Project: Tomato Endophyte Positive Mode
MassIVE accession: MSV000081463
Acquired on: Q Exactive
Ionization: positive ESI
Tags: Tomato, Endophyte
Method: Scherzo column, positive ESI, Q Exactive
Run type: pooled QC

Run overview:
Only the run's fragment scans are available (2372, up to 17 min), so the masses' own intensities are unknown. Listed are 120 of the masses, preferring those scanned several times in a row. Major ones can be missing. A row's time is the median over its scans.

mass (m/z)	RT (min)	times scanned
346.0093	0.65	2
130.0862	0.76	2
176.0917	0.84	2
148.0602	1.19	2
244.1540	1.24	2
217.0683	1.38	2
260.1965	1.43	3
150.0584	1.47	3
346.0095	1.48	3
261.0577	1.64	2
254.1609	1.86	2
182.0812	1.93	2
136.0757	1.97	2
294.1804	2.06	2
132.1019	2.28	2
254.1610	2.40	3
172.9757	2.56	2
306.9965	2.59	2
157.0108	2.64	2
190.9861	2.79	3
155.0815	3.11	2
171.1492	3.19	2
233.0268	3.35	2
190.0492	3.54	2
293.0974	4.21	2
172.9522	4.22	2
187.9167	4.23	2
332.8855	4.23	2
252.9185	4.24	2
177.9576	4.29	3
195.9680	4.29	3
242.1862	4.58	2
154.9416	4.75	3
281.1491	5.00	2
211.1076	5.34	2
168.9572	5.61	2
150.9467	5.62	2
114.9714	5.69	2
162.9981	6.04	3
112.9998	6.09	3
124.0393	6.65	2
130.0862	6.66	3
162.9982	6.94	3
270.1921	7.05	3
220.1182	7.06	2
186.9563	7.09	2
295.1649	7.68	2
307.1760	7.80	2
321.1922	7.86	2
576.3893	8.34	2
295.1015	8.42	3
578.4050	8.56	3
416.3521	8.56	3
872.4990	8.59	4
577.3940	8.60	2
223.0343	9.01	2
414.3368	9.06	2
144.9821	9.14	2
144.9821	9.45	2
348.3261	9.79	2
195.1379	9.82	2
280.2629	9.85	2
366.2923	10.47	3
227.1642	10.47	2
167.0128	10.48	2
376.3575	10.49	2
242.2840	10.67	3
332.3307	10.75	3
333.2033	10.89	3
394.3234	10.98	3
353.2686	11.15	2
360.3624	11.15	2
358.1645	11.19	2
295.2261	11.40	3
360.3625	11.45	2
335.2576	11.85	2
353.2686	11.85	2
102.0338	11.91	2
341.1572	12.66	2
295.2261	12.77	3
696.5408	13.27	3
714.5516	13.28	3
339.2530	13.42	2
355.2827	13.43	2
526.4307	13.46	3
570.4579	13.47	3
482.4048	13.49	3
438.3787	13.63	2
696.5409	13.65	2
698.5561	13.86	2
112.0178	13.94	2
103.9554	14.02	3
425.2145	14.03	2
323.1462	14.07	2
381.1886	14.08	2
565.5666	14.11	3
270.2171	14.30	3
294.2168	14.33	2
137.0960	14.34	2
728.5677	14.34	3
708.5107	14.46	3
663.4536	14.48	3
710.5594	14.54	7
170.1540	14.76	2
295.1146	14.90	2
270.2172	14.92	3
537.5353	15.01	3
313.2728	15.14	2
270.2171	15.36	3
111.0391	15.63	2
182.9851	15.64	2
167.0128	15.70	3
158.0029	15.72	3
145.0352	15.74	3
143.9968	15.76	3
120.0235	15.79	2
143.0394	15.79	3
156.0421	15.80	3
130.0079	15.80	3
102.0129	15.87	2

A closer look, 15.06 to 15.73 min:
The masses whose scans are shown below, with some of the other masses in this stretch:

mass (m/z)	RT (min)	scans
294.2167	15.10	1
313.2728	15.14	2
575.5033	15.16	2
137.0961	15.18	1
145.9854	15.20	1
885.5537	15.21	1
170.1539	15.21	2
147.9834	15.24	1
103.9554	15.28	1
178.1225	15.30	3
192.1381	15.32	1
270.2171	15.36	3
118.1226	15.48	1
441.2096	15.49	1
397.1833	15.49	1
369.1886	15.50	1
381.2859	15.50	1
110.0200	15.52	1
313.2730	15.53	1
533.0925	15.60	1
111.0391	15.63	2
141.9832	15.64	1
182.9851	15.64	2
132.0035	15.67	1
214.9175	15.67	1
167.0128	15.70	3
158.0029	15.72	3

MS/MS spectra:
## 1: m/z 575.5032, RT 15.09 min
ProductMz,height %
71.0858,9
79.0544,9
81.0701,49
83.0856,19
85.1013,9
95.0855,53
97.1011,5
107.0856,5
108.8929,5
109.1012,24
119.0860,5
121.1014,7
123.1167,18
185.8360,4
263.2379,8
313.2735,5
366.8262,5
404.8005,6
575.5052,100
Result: Ion formula probably C37H67O4+. A better scan would help confirm this. (p = 0.75).
Peak formulas, by exact mass:
71.0858 C5H11+
79.0544 C6H7+
81.0701 C6H9+
83.0856 C6H11+
85.1013 C6H13+
95.0855 C7H11+
97.1011 C7H13+
107.0856 C8H11+
109.1012 C8H13+
119.0860 C9H11+
121.1014 C9H13+
123.1167 C9H15+
263.2379 C18H31O+
313.2735 C19H37O3+
575.5052 precursor

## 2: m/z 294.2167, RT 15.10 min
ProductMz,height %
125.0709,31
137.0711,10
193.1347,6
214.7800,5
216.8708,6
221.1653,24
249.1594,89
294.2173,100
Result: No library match. Tentative formulas, best first: C16H28N3O2+, score 0.57. Assuming C16H28N3O2+: peaks explained: 249.1594 C14H21N2O2+, 221.1653 C13H21N2O+, 137.0711 C7H9N2O+, 125.0709 C6H9N2O+. Losses from the precursor: C2H7N to 249.1594.

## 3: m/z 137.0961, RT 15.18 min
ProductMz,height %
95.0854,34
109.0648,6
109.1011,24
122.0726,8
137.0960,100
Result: Likely formula C9H12O ([M+H]+, ion C9H13O+). (p = 0.85).
Peak formulas, by exact mass:
95.0854 C7H11+ loss of C2H2O
109.0648 C7H9O+ loss of C2H4
109.1011 C8H13+ loss of CO
122.0726 C8H10O+•
137.0960 precursor
Chance of each structure for C9H12O [M+H]+:
2-propan-2-yl-7-oxabicyclo[2.2.1]hepta-2,5-diene, CC(C)C1=CC2C=CC1O2 (0.07)
spiro[2.5]oct-7-ene-7-carbaldehyde, O=CC1=CC2(CCC1)CC2 (0.06)
2-prop-1-en-2-ylcyclohex-3-en-1-one, C=C(C)C1C=CCCC1=O (0.05)
none of these (0.82)

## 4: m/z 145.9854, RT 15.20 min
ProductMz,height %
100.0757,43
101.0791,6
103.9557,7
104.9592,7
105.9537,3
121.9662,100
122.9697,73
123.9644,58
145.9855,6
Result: Likely inorganic or metal-containing ion. (p = 0.80)

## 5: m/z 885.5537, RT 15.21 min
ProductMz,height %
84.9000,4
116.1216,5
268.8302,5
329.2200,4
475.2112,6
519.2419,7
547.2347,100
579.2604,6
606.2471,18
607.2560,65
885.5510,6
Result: Tentatively Pheophytin-b, C=Cc1c(C)c2cc3nc(c4c5[nH]c(cc6nc(cc1[nH]2)C(C=O)=C6CC)c(C)c5C(=O)C4C(=O)OC)C(CCC(=O)OCC=C(C)CCCC(C)CCCC(C)CCCC(C)C)C3C or a related isomer (C55H72N4O6, [M+H]+). (p = 0.65).
Peak formulas, by exact mass:
519.2419 C32H31N4O3+
547.2347 C33H31N4O4+
579.2604 C34H35N4O5+
606.2471 C35H34N4O6+•
607.2560 C35H35N4O6+
885.5510 precursor

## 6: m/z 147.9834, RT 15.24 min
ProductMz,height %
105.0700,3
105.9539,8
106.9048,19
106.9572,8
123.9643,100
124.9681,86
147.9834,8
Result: Likely inorganic or metal-containing ion. (p = 0.80)

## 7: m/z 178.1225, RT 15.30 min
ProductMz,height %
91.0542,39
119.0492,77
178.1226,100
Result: The ion is C11H16NO+. (p = 1.00).
Peak formulas, by exact mass:
91.0542 C7H7+ loss of C4H9NO
119.0492 C8H7O+ loss of C3H9N
178.1226 precursor
Chance of each structure for C11H16NO [M]+:
trimethyl(phenacyl)azanium, C[N+](C)(C)CC(=O)c1ccccc1 (0.28)
(2-formylphenyl)methyl-trimethylazanium, C[N+](C)(C)Cc1ccccc1C=O (0.18)
[(E)-2-(4-hydroxyphenyl)ethenyl]-trimethylazanium, C[N+](C)(C)C=Cc1ccc(O)cc1 (0.13)
trimethyl-(4-methylbenzoyl)azanium, Cc1ccc(C(=O)[N+](C)(C)C)cc1 (0.05)
none of these (0.36)

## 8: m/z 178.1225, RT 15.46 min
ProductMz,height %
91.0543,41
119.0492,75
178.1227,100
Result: The ion is C11H16NO+. (p = 1.00).
Peak formulas, by exact mass:
91.0543 C7H7+ loss of C4H9NO
119.0492 C8H7O+ loss of C3H9N
178.1227 precursor
Chance of each structure for C11H16NO [M]+:
trimethyl(phenacyl)azanium, C[N+](C)(C)CC(=O)c1ccccc1 (0.28)
(2-formylphenyl)methyl-trimethylazanium, C[N+](C)(C)Cc1ccccc1C=O (0.18)
[(E)-2-(4-hydroxyphenyl)ethenyl]-trimethylazanium, C[N+](C)(C)C=Cc1ccc(O)cc1 (0.13)
trimethyl-(4-methylbenzoyl)azanium, Cc1ccc(C(=O)[N+](C)(C)C)cc1 (0.05)
none of these (0.36)

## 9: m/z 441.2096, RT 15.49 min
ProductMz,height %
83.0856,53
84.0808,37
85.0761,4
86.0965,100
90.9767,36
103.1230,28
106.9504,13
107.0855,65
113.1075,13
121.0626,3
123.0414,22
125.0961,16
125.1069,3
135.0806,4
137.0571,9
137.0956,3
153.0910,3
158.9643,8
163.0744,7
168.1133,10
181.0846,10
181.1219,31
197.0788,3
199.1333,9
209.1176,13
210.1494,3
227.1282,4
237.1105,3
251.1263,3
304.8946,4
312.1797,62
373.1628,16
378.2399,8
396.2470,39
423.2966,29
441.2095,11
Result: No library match. No formula scored well. Low-mass fragments fit 113.1075 C6H13N2+, 107.0855 C8H11+, 103.1230 C5H15N2+, 86.0965 C5H12N+, 84.0808 C5H10N+, 83.0856 C6H11+.

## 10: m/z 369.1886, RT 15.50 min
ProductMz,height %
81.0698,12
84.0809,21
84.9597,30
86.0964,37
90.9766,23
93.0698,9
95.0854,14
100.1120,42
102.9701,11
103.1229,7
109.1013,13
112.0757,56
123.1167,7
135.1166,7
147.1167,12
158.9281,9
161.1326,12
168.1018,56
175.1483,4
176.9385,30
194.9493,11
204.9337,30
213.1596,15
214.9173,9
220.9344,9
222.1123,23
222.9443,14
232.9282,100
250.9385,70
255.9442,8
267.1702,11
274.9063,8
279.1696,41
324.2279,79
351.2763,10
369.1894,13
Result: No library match. No formula scored well. Low-mass fragments fit 161.1326 C12H17+, 147.1167 C11H15+, 135.1166 C10H15+, 123.1167 C9H15+, 109.1013 C8H13+, 103.1229 C5H15N2+, 100.1120 C6H14N+, 95.0854 C7H11+, 93.0698 C7H9+, 86.0964 C5H12N+, 84.0809 C5H10N+, 81.0698 C6H9+.

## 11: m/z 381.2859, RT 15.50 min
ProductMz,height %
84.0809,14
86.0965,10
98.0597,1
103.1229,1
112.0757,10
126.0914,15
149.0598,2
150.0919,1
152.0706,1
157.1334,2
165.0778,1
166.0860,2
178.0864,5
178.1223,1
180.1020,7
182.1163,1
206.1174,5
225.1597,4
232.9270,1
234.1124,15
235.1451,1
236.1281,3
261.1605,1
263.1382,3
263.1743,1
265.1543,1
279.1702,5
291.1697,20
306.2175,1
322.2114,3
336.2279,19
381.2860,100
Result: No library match. Tentative formulas, best first: C20H37N4O3+, score 0.12. Losses from the precursor: C2H7N to 336.2279, C3H9N to 322.2114. Low-mass fragments fit 112.0757 C6H10NO+, 86.0965 C5H12N+, 84.0809 C5H10N+.

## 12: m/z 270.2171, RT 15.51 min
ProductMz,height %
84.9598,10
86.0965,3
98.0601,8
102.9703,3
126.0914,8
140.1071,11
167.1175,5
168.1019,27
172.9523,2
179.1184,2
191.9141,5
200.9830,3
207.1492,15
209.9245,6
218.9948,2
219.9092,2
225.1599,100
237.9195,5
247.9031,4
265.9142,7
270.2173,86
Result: Likely formula C14H27N3O2 ([M+H]+, ion C14H28N3O2+). (p = 0.88).
Peak formulas, by exact mass:
98.0601 C5H8NO+
126.0914 C7H12NO+
140.1071 C8H14NO+
167.1175 C9H15N2O+
168.1019 C9H14NO2+
207.1492 C12H19N2O+
225.1599 C12H21N2O2+ loss of C2H7N
270.2173 precursor

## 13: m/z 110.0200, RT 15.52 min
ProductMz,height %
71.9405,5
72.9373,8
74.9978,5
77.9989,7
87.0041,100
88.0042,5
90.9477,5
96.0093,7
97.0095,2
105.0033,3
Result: Likely inorganic or metal-containing ion. (p = 0.92)

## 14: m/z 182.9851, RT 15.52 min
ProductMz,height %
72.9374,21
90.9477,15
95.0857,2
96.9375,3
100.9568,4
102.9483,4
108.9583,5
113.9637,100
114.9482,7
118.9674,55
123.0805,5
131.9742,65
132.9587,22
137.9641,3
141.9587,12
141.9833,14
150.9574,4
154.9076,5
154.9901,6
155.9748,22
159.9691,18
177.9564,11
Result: Likely inorganic or metal-containing ion. (p = 0.80)

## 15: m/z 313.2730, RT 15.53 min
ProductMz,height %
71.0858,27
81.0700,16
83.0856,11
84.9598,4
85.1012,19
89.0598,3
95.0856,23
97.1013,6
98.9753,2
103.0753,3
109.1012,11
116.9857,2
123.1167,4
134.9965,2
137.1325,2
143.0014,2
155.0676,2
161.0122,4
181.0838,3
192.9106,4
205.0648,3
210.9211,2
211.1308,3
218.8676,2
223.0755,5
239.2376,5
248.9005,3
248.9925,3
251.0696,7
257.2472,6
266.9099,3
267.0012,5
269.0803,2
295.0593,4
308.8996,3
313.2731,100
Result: Probably MG 16:0, C19H38O4, as [M+H-H2O]+. (p = 0.75).
Peak formulas, by exact mass:
71.0858 C5H11+
81.0700 C6H9+
83.0856 C6H11+
85.1012 C6H13+
95.0856 C7H11+
97.1013 C7H13+
103.0753 C5H11O2+
109.1012 C8H13+
123.1167 C9H15+
137.1325 C10H17+
239.2376 C16H31O+ loss of C3H6O2
257.2472 C16H33O2+ loss of C3H4O
313.2731 precursor

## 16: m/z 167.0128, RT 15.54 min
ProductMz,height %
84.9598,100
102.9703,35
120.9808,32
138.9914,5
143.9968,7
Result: Likely inorganic or metal-containing ion. (p = 0.80)

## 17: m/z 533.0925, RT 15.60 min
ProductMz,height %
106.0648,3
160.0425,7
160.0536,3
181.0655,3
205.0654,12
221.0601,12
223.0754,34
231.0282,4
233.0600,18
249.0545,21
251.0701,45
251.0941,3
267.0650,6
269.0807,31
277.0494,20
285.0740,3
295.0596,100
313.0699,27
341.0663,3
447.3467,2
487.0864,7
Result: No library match. Tentative formulas, best first: C16H25N2O16S+, score 0.14.

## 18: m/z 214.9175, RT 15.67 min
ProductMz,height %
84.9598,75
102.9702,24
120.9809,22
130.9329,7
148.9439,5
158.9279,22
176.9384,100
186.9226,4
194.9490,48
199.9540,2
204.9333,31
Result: Likely inorganic or metal-containing ion. (p = 0.80)

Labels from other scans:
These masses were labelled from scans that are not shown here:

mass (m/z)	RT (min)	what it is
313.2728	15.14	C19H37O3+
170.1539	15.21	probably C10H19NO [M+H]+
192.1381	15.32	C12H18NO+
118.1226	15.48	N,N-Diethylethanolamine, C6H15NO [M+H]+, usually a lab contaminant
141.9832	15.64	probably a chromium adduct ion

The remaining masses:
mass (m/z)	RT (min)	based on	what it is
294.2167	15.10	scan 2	not assigned
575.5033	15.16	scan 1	tentatively C37H67O4+
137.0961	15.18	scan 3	probably C9H12O [M+H]+
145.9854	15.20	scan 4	probably an inorganic or metal-containing ion
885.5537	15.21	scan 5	tentatively Pheophytin-b or an isomer, C55H72N4O6 [M+H]+
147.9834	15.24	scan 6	probably an inorganic or metal-containing ion
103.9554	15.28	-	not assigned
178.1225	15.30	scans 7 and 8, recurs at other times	C11H16NO+ (perhaps background, or a peak's tail)
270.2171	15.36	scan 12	probably C14H27N3O2 [M+H]+
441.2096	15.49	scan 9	not assigned
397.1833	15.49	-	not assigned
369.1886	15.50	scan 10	not assigned
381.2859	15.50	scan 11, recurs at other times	not assigned (perhaps background, or a peak's tail)
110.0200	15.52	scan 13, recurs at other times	probably an inorganic or metal-containing ion (perhaps background, or a peak's tail)
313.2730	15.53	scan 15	likely MG 16:0, C19H38O4 [M+H-H2O]+
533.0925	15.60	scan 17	not assigned
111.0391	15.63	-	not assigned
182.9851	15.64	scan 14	probably an inorganic or metal-containing ion
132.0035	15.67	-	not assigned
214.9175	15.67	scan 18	probably an inorganic or metal-containing ion
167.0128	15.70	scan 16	probably an inorganic or metal-containing ion
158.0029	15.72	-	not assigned